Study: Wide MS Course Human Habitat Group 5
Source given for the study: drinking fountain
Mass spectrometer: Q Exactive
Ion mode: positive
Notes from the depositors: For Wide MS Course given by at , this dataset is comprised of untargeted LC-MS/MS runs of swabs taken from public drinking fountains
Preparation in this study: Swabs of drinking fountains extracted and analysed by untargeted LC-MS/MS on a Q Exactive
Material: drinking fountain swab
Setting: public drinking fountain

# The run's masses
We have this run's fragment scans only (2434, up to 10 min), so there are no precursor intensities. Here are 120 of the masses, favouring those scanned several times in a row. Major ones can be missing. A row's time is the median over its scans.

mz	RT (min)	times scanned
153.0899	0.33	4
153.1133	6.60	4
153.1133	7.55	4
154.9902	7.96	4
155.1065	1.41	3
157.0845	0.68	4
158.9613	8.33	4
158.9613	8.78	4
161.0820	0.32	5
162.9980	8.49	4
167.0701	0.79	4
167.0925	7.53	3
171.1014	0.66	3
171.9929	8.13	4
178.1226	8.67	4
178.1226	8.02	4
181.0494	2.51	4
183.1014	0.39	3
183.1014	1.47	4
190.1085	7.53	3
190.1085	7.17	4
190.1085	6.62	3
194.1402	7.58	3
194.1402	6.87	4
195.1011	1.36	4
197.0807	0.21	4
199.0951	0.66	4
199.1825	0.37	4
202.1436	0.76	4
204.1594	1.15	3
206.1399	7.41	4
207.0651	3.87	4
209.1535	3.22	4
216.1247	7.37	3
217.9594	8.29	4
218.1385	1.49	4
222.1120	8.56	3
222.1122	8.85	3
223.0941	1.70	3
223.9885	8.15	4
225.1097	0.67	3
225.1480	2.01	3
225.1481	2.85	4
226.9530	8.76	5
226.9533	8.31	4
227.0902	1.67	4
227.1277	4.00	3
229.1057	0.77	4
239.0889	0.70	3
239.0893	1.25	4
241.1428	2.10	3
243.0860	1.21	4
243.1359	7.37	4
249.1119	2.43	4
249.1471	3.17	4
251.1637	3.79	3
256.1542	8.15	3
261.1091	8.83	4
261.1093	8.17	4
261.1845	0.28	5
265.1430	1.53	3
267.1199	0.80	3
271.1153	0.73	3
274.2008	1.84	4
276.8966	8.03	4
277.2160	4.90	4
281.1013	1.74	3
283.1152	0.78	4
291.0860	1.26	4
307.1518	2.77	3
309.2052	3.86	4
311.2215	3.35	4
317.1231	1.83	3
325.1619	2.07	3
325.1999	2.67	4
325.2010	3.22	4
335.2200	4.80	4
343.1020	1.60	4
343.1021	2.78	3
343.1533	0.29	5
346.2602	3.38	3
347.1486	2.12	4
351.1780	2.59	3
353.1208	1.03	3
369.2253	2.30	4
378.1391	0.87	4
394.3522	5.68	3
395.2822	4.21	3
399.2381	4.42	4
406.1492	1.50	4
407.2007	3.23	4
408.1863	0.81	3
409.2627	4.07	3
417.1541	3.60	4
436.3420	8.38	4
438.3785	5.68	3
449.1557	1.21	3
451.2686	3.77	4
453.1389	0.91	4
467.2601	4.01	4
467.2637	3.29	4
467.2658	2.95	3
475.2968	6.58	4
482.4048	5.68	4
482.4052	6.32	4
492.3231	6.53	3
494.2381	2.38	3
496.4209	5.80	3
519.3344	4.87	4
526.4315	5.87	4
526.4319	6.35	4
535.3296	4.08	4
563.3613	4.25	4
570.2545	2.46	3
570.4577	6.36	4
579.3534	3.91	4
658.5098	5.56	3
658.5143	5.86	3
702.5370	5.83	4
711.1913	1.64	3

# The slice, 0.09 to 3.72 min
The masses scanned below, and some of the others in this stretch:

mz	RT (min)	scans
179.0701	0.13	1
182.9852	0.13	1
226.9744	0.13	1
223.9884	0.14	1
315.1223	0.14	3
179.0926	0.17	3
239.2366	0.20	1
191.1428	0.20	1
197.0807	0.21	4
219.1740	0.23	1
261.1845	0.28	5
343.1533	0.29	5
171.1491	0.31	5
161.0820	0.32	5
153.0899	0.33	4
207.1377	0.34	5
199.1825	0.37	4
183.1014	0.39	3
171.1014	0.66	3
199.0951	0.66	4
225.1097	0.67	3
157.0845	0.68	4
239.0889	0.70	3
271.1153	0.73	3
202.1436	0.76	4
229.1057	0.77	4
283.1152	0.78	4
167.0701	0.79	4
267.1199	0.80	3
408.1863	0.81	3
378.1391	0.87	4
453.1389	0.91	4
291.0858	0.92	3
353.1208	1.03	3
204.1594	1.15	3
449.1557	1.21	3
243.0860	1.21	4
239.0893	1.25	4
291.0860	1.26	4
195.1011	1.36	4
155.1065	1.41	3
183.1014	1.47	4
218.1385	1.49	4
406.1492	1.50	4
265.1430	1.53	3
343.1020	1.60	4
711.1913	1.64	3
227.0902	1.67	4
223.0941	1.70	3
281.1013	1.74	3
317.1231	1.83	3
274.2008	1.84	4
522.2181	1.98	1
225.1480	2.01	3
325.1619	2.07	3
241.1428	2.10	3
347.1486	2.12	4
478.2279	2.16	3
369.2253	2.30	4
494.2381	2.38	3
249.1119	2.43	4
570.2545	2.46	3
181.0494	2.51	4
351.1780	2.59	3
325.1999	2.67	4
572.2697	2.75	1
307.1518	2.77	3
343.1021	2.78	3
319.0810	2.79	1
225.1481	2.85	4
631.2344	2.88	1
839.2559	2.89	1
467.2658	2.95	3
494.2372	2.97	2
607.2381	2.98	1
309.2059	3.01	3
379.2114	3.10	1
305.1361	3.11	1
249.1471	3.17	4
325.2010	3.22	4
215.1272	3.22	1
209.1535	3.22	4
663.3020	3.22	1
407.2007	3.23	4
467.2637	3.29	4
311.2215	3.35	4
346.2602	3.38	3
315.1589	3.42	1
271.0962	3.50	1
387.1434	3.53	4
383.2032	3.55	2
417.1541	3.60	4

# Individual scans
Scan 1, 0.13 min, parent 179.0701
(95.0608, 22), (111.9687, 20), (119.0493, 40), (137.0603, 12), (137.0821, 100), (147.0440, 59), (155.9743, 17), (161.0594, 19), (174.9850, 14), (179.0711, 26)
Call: Ion formula C10H11O3+; adduct and structure open. A better scan would help confirm this.

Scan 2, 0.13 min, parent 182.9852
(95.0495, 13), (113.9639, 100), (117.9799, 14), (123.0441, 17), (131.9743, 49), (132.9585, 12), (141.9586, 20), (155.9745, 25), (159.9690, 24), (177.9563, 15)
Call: Probably not a sample metabolite as such: iron adduct ion, FeC5H7N2O2+. A better scan would help confirm this.

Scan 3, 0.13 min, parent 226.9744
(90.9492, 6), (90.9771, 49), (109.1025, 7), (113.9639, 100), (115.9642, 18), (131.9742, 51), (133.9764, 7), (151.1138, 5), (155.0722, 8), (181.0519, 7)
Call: Reads as inorganic or metal-containing ion. A better scan would help confirm this.

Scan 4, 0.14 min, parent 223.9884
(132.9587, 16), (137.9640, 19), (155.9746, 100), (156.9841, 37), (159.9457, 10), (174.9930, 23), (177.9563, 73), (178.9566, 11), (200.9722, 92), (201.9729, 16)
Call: Reads as inorganic or metal-containing ion.

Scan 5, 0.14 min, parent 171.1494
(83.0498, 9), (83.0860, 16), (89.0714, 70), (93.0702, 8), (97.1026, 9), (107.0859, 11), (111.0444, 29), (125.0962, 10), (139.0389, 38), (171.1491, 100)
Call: Ion C9H19N2O+, likely [M+H]+ of C9H18N2O; structure open.
Peak formulas, by exact mass:
m/z 171.1491 C9H19N2O+ precursor
m/z 107.0859 C8H11+
m/z 93.0702 C7H9+
m/z 89.0714 C3H9N2O+ loss of C6H10
m/z 83.0860 C6H11+ loss of C3H8N2O
m/z 83.0498 C5H7O+ loss of C4H12N2
Candidates for C9H18N2O [M+H]+, with the chance of each:
3-Cyclohexyl-1,1-dimethylurea, CN(C)C(=O)NC1CCCCC1 (0.24)
1-Cyclohexyl-3-ethylurea, CCNC(=O)NC1CCCCC1 (0.05)
other (0.71)

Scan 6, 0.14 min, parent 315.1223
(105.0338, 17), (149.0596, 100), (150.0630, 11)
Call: [M+H]+ of C18H18O5; probably Diethylene glycol dibenzoate, O=C(OCCOCCOC(=O)c1ccccc1)c1ccccc1 or a near isomer.
Peak formulas, by exact mass:
m/z 149.0596 C9H9O2+
m/z 105.0338 C7H5O+
Candidates for C18H18O5 [M+H]+, with the chance of each:
Diethylene glycol dibenzoate, O=C(OCCOCCOC(=O)c1ccccc1)c1ccccc1 (0.42)
other (0.58)

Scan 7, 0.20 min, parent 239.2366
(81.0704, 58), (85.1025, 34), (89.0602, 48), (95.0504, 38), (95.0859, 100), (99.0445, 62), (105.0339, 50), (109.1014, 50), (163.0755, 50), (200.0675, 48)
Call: Ion formula probably C16H31O+.

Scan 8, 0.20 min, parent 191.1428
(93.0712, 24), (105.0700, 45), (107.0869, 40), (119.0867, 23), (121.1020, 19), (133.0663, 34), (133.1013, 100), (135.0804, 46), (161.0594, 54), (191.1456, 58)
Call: Small ions: 105.0700 C8H9+.

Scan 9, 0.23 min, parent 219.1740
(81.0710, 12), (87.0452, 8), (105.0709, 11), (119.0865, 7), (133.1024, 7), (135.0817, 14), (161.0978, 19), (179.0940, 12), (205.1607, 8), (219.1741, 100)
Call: Ion formula probably C15H23O+.

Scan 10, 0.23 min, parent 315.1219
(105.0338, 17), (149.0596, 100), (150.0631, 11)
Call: [M+H]+ of C18H18O5; probably Diethylene glycol dibenzoate, O=C(OCCOCCOC(=O)c1ccccc1)c1ccccc1 or a near isomer.
Peak formulas, by exact mass:
m/z 149.0596 C9H9O2+
m/z 105.0338 C7H5O+
Candidates for C18H18O5 [M+H]+, with the chance of each:
Diethylene glycol dibenzoate, O=C(OCCOCCOC(=O)c1ccccc1)c1ccccc1 (0.42)
other (0.58)

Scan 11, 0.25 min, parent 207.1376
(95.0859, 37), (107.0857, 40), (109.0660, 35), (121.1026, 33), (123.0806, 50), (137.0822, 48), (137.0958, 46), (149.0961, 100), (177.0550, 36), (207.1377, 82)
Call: Ion C13H19O2+, likely [M+H]+ of C13H18O2; structure open.

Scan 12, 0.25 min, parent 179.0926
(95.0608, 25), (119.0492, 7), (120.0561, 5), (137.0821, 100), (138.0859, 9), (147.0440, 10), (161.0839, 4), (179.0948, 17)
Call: Ion C8H11N4O+, likely [M+H]+ of C8H10N4O; structure open. A better scan would help confirm this.
Peak formulas, by exact mass:
m/z 179.0948 C8H11N4O+ precursor
m/z 137.0821 C6H9N4+ loss of C2H2O
m/z 120.0561 C6H6N3+ loss of C2H5NO
m/z 95.0608 C5H7N2+ loss of C3H4N2O

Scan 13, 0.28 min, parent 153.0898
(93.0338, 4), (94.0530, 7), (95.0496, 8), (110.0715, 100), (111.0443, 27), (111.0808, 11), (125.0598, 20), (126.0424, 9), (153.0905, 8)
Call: Ion C9H13O2+, likely [M+H]+ of C9H12O2; structure open.

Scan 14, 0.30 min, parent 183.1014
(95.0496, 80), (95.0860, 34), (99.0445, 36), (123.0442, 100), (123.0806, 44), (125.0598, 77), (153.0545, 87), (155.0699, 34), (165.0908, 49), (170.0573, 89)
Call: Ion C10H15O3+, likely [M+H]+ of C10H14O3; structure open.
Peak formulas, by exact mass:
m/z 165.0908 C10H13O2+ loss of H2O
m/z 155.0699 C8H11O3+ loss of C2H4
m/z 153.0545 C8H9O3+ loss of C2H6
m/z 125.0598 C7H9O2+ loss of C3H6O
m/z 123.0442 C7H7O2+ loss of C3H8O
m/z 99.0445 C5H7O2+ loss of C5H8O
m/z 95.0860 C7H11+ loss of C3H4O3
m/z 95.0496 C6H7O+ loss of C4H8O2

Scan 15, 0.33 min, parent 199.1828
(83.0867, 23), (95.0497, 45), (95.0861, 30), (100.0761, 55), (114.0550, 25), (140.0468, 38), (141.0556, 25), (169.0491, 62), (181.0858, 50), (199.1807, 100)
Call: Small ions: 100.0761 C5H10NO+, 95.0861 C7H11+.

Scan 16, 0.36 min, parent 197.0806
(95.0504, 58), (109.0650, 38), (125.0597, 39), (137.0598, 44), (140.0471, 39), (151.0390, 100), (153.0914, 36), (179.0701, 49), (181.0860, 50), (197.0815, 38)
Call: Ion C10H13O4+, likely [M+H]+ of C10H12O4; structure open.

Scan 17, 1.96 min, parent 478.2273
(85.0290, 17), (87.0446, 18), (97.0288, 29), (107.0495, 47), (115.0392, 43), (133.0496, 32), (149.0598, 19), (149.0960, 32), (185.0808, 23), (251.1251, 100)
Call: Ion formula C21H36NO11+; adduct and structure open. Class: Fatty Acyls.
Peak formulas, by exact mass:
m/z 185.0808 C9H13O4+
m/z 149.0598 C9H9O2+
m/z 133.0496 C5H9O4+
m/z 115.0392 C5H7O3+
m/z 107.0495 C7H7O+
m/z 97.0288 C5H5O2+
m/z 87.0446 C4H7O2+
m/z 85.0290 C4H5O2+

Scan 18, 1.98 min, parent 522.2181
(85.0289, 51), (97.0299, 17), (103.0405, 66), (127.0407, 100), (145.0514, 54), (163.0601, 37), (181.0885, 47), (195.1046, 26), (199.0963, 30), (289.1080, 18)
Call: Ion formula C22H36NO13+; adduct and structure open.
Peak formulas, by exact mass:
m/z 199.0963 C10H15O4+
m/z 195.1046 C14H13N+•
m/z 181.0885 C13H11N+•
m/z 163.0601 C6H11O5+
m/z 85.0289 C4H5O2+

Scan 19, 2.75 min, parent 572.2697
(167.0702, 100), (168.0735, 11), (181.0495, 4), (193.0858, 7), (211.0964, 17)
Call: Ion C27H42NO12+, likely [M+NH4]+ of C27H38O12; structure open. Class: Lignan glycosides.
Peak formulas, by exact mass:
m/z 211.0964 C11H15O4+
m/z 193.0858 C11H13O3+
m/z 181.0495 C9H9O4+
m/z 167.0702 C9H11O3+

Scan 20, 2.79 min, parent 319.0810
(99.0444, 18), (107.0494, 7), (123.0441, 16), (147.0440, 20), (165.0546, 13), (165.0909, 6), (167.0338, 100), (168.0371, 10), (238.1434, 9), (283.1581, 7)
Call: Ion C16H15O7+, likely [M+H]+ of C16H14O7; structure open. Class: Flavonoids.
Peak formulas, by exact mass:
m/z 167.0338 C8H7O4+
m/z 165.0546 C9H9O3+
m/z 147.0440 C9H7O2+
m/z 123.0441 C7H7O2+
m/z 107.0494 C7H7O+
m/z 99.0444 C5H7O2+
Candidates for C16H14O7 [M+H]+, with the chance of each:
O=Cc1c(O)cc(O)c2c1OC(c1ccc(O)c(O)c1)C(O)C2 (0.09)
O=Cc1c(O)cc2c(c1O)CC(O)C(c1ccc(O)c(O)c1)O2 (0.08)
other (0.83)

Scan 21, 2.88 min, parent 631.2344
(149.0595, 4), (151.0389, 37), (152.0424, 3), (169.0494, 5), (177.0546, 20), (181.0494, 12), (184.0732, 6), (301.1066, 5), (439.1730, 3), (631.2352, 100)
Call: [M+Na]+ of C30H40O13; a weak lead is O=C(CCc1ccc(O)cc1)CC(CCc1ccc(O)cc1)OC1OCC(O)C(OC2OC(CO)C(O)C(O)C2O)C1O or something close to it. Class: Diarylheptanoids. This ion alone may not settle the call.
Peak formulas, by exact mass:
m/z 631.2352 C30H40NaO13+ precursor
m/z 439.1730 C23H28NaO7+
m/z 301.1066 C17H17O5+
m/z 181.0494 C9H9O4+
m/z 177.0546 C10H9O3+
m/z 169.0494 C8H9O4+
m/z 151.0389 C8H7O3+
m/z 149.0595 C9H9O2+

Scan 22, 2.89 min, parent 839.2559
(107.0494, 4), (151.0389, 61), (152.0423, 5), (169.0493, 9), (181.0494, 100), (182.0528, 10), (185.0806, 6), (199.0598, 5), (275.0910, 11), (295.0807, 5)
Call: Ion formula C38H47O21+; adduct and structure open. Class: Tannins.
Peak formulas, by exact mass:
m/z 295.0807 C14H15O7+
m/z 275.0910 C15H15O5+
m/z 199.0598 C9H11O5+
m/z 185.0806 C9H13O4+
m/z 181.0494 C9H9O4+
m/z 169.0493 C8H9O4+
m/z 151.0389 C8H7O3+
m/z 107.0494 C7H7O+

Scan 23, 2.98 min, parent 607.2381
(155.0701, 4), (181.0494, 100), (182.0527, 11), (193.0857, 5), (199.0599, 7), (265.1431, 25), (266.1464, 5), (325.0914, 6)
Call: Ion formula C30H39O13+; adduct and structure open.
Peak formulas, by exact mass:
m/z 325.0914 C15H17O8+
m/z 265.1431 C15H21O4+
m/z 199.0599 C9H11O5+
m/z 193.0857 C11H13O3+
m/z 181.0494 C9H9O4+
m/z 155.0701 C8H11O3+

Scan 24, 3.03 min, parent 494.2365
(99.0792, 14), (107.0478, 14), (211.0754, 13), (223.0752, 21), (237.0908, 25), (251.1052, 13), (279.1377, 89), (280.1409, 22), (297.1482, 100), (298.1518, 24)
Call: Ion C25H36NO9+, likely [M+NH4]+ of C25H32O9; structure open.

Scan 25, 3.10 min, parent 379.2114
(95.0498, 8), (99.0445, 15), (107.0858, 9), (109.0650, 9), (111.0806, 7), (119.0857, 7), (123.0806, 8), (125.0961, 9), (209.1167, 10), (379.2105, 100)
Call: Ion C21H31O6+, likely [M+H]+ of C21H30O6; structure open.
Peak formulas, by exact mass:
m/z 379.2105 C21H31O6+ precursor
m/z 209.1167 C12H17O3+
m/z 119.0857 C9H11+
m/z 111.0806 C7H11O+
m/z 109.0650 C7H9O+
m/z 107.0858 C8H11+
m/z 99.0445 C5H7O2+
m/z 95.0498 C6H7O+

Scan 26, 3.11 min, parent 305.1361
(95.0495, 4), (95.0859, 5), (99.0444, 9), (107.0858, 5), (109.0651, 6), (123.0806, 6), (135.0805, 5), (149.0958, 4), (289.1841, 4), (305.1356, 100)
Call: Ion formula C15H22NaO5+; adduct and structure open. This ion alone may not settle the call.
Peak formulas, by exact mass:
m/z 305.1356 C15H22NaO5+ precursor
m/z 109.0651 C7H9O+
m/z 107.0858 C8H11+
m/z 99.0444 C5H7O2+
m/z 95.0859 C7H11+
m/z 95.0495 C6H7O+

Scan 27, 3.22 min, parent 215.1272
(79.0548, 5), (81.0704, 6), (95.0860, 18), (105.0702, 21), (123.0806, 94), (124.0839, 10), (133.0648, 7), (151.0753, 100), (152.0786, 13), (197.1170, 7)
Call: Ion formula C11H19O4+; adduct and structure open.
Peak formulas, by exact mass:
m/z 197.1170 C11H17O3+ loss of H2O
m/z 151.0753 C9H11O2+
m/z 133.0648 C9H9O+
m/z 105.0702 C8H9+
m/z 95.0860 C7H11+
m/z 81.0704 C6H9+
m/z 79.0548 C6H7+

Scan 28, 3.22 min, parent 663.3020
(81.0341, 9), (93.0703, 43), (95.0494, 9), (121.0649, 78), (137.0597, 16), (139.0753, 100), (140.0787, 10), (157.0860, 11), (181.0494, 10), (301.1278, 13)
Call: Ion C34H47O13+, likely [M+H]+ of C34H46O13; structure open.
Peak formulas, by exact mass:
m/z 301.1278 C14H21O7+
m/z 181.0494 C9H9O4+
m/z 157.0860 C8H13O3+
m/z 139.0753 C8H11O2+
m/z 137.0597 C8H9O2+
m/z 121.0649 C8H9O+
m/z 95.0494 C6H7O+
m/z 93.0703 C7H9+
m/z 81.0341 C5H5O+

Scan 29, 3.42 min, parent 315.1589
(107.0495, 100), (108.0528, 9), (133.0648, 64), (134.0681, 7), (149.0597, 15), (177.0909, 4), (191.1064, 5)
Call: Tentative: Platyphyllonol (C19H22O4, [M+H]+), O=C(CCc1ccc(O)cc1)CC(O)CCc1ccc(O)cc1, or a close isomer.
Peak formulas, by exact mass:
m/z 133.0648 C9H9O+
m/z 107.0495 C7H7O+

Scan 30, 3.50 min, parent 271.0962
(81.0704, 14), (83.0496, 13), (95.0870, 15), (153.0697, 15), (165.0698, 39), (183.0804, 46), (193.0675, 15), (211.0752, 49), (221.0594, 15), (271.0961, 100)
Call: Ion C16H15O4+, likely [M+H]+ of C16H14O4; structure open. Class: Stilbenes.
Peak formulas, by exact mass:
m/z 271.0961 C16H15O4+ precursor
m/z 221.0594 C15H9O2+
m/z 211.0752 C14H11O2+ loss of C2H4O2
m/z 183.0804 C13H11O+ loss of C3H4O3
m/z 165.0698 C13H9+
m/z 153.0697 C12H9+
m/z 83.0496 C5H7O+
m/z 81.0704 C6H9+
Candidates for C16H14O4 [M+H]+, with the chance of each:
COc1cc(C=Cc2ccc(O)c(C=O)c2)ccc1O (0.12)
COc1cc(C=Cc2ccc(O)cc2)cc(C=O)c1O (in silico) (0.05)
other (0.83)

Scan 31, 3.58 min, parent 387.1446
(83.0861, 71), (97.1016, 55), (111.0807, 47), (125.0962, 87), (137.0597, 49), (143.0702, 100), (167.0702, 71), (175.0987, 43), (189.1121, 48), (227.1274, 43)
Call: Ion formula probably C21H23O7+. A better scan would help confirm this.
Peak formulas, by exact mass:
m/z 189.1121 C9H17O4+
m/z 167.0702 C9H11O3+
m/z 143.0702 C7H11O3+
m/z 137.0597 C8H9O2+
m/z 111.0807 C7H11O+
m/z 97.1016 C7H13+
m/z 83.0861 C6H11+

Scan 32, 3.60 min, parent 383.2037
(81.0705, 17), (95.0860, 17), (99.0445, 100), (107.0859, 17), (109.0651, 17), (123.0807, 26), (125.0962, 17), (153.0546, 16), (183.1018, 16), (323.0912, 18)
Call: Ion formula probably C18H32NaO7+. The call may need more than this one scan.
Peak formulas, by exact mass:
m/z 183.1018 C10H15O3+
m/z 153.0546 C8H9O3+
m/z 109.0651 C7H9O+
m/z 107.0859 C8H11+
m/z 99.0445 C5H7O2+
m/z 95.0860 C7H11+
m/z 81.0705 C6H9+
Candidates for C18H32O7 [M+Na]+, with the chance of each:
Tributyl citrate, CCCCOC(=O)CC(O)(CC(=O)OCCCC)C(=O)OCCCC (0.43)
other (0.57)

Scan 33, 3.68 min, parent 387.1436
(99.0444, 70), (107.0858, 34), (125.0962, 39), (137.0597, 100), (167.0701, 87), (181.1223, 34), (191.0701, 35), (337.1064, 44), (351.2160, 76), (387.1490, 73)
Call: Small ions: 107.0858 C8H11+, 99.0444 C5H7O2+.

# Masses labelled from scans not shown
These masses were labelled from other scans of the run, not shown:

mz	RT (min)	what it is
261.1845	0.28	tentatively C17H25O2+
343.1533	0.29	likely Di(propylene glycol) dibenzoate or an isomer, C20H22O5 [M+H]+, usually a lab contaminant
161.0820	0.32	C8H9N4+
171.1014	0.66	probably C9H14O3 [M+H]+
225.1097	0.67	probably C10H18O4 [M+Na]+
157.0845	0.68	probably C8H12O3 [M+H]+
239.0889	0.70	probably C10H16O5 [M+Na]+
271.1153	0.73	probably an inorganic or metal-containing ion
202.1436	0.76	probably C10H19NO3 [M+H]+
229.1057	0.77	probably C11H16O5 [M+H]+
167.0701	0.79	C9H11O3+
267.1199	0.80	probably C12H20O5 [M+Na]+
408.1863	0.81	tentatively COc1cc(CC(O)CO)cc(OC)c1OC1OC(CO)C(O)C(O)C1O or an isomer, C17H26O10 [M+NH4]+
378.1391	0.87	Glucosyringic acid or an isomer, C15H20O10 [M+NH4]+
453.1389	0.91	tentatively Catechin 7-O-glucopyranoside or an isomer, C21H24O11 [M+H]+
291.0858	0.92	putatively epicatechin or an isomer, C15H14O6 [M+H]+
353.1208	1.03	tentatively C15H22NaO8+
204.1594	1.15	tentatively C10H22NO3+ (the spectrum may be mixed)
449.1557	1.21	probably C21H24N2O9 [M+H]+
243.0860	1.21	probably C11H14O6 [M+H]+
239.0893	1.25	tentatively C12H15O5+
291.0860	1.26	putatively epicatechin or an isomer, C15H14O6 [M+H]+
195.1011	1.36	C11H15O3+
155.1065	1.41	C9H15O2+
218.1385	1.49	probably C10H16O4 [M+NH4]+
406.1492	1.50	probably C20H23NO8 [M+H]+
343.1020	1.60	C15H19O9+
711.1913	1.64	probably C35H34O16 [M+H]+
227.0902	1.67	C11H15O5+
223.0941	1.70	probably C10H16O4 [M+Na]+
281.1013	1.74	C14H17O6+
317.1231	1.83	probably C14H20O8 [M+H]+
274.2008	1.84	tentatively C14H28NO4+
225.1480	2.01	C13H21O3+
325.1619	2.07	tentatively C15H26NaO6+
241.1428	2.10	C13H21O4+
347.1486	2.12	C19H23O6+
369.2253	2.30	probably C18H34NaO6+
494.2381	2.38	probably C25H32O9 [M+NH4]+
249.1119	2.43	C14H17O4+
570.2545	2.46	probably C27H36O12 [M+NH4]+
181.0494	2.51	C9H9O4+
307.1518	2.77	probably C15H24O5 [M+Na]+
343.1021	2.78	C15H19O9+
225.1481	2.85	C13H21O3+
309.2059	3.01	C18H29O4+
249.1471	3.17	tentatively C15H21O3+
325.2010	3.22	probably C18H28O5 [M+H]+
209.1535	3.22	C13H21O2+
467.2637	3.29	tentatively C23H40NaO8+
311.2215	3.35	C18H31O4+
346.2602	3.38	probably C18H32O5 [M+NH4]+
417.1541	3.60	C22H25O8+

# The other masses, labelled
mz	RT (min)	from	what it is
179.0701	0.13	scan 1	probably C10H11O3+
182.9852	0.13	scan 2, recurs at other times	probably an iron adduct ion (perhaps background, or a peak's tail)
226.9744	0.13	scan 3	probably an inorganic or metal-containing ion
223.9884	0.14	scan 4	probably an inorganic or metal-containing ion
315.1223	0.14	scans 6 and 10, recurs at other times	likely Diethylene glycol dibenzoate or an isomer, C18H18O5 [M+H]+, usually a lab contaminant (perhaps background, or a peak's tail)
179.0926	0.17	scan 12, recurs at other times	probably C8H10N4O [M+H]+ (perhaps background, or a peak's tail)
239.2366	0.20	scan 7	tentatively C16H31O+
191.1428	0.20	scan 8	unlabelled
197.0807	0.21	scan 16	probably C10H12O4 [M+H]+
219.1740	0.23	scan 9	tentatively C15H23O+
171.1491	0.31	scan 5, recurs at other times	probably C9H18N2O [M+H]+ (perhaps background, or a peak's tail)
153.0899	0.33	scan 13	probably C9H12O2 [M+H]+
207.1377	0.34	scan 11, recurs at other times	probably C13H18O2 [M+H]+ (perhaps background, or a peak's tail)
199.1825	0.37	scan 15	unlabelled
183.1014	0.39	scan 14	probably C10H14O3 [M+H]+
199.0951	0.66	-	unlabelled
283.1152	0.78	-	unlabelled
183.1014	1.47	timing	probably [M+H-H2O]+ of the molecule that gives 218.1385 (C10H16O4)
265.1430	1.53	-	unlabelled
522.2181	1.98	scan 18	C22H36NO13+
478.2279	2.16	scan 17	C21H36NO11+
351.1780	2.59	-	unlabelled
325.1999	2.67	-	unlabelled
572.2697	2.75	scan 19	probably C27H38O12 [M+NH4]+
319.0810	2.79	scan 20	probably C16H14O7 [M+H]+
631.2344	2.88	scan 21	tentatively O=C(CCc1ccc(O)cc1)CC(CCc1ccc(O)cc1)OC1OCC(O)C(OC2OC(CO)C(O)C(O)C2O)C1O or an isomer, C30H40O13 [M+Na]+
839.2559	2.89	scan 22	C38H47O21+
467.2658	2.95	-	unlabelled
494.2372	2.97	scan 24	probably C25H32O9 [M+NH4]+
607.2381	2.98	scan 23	C30H39O13+
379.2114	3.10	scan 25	probably C21H30O6 [M+H]+
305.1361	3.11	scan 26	probably C15H22NaO5+
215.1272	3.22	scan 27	C11H19O4+
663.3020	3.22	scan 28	probably C34H46O13 [M+H]+
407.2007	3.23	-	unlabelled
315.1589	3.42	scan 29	tentatively Platyphyllonol or an isomer, C19H22O4 [M+H]+
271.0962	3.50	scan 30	probably C16H14O4 [M+H]+
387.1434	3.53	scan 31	tentatively C21H23O7+
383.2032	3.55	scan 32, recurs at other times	tentatively C18H32NaO7+ (perhaps background, or a peak's tail)

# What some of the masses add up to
- At 1.49 min, 2 masses probably come from one molecule, C10H16O4: 218.1385 [M+NH4]+ and 183.1014 [M+H-H2O]+.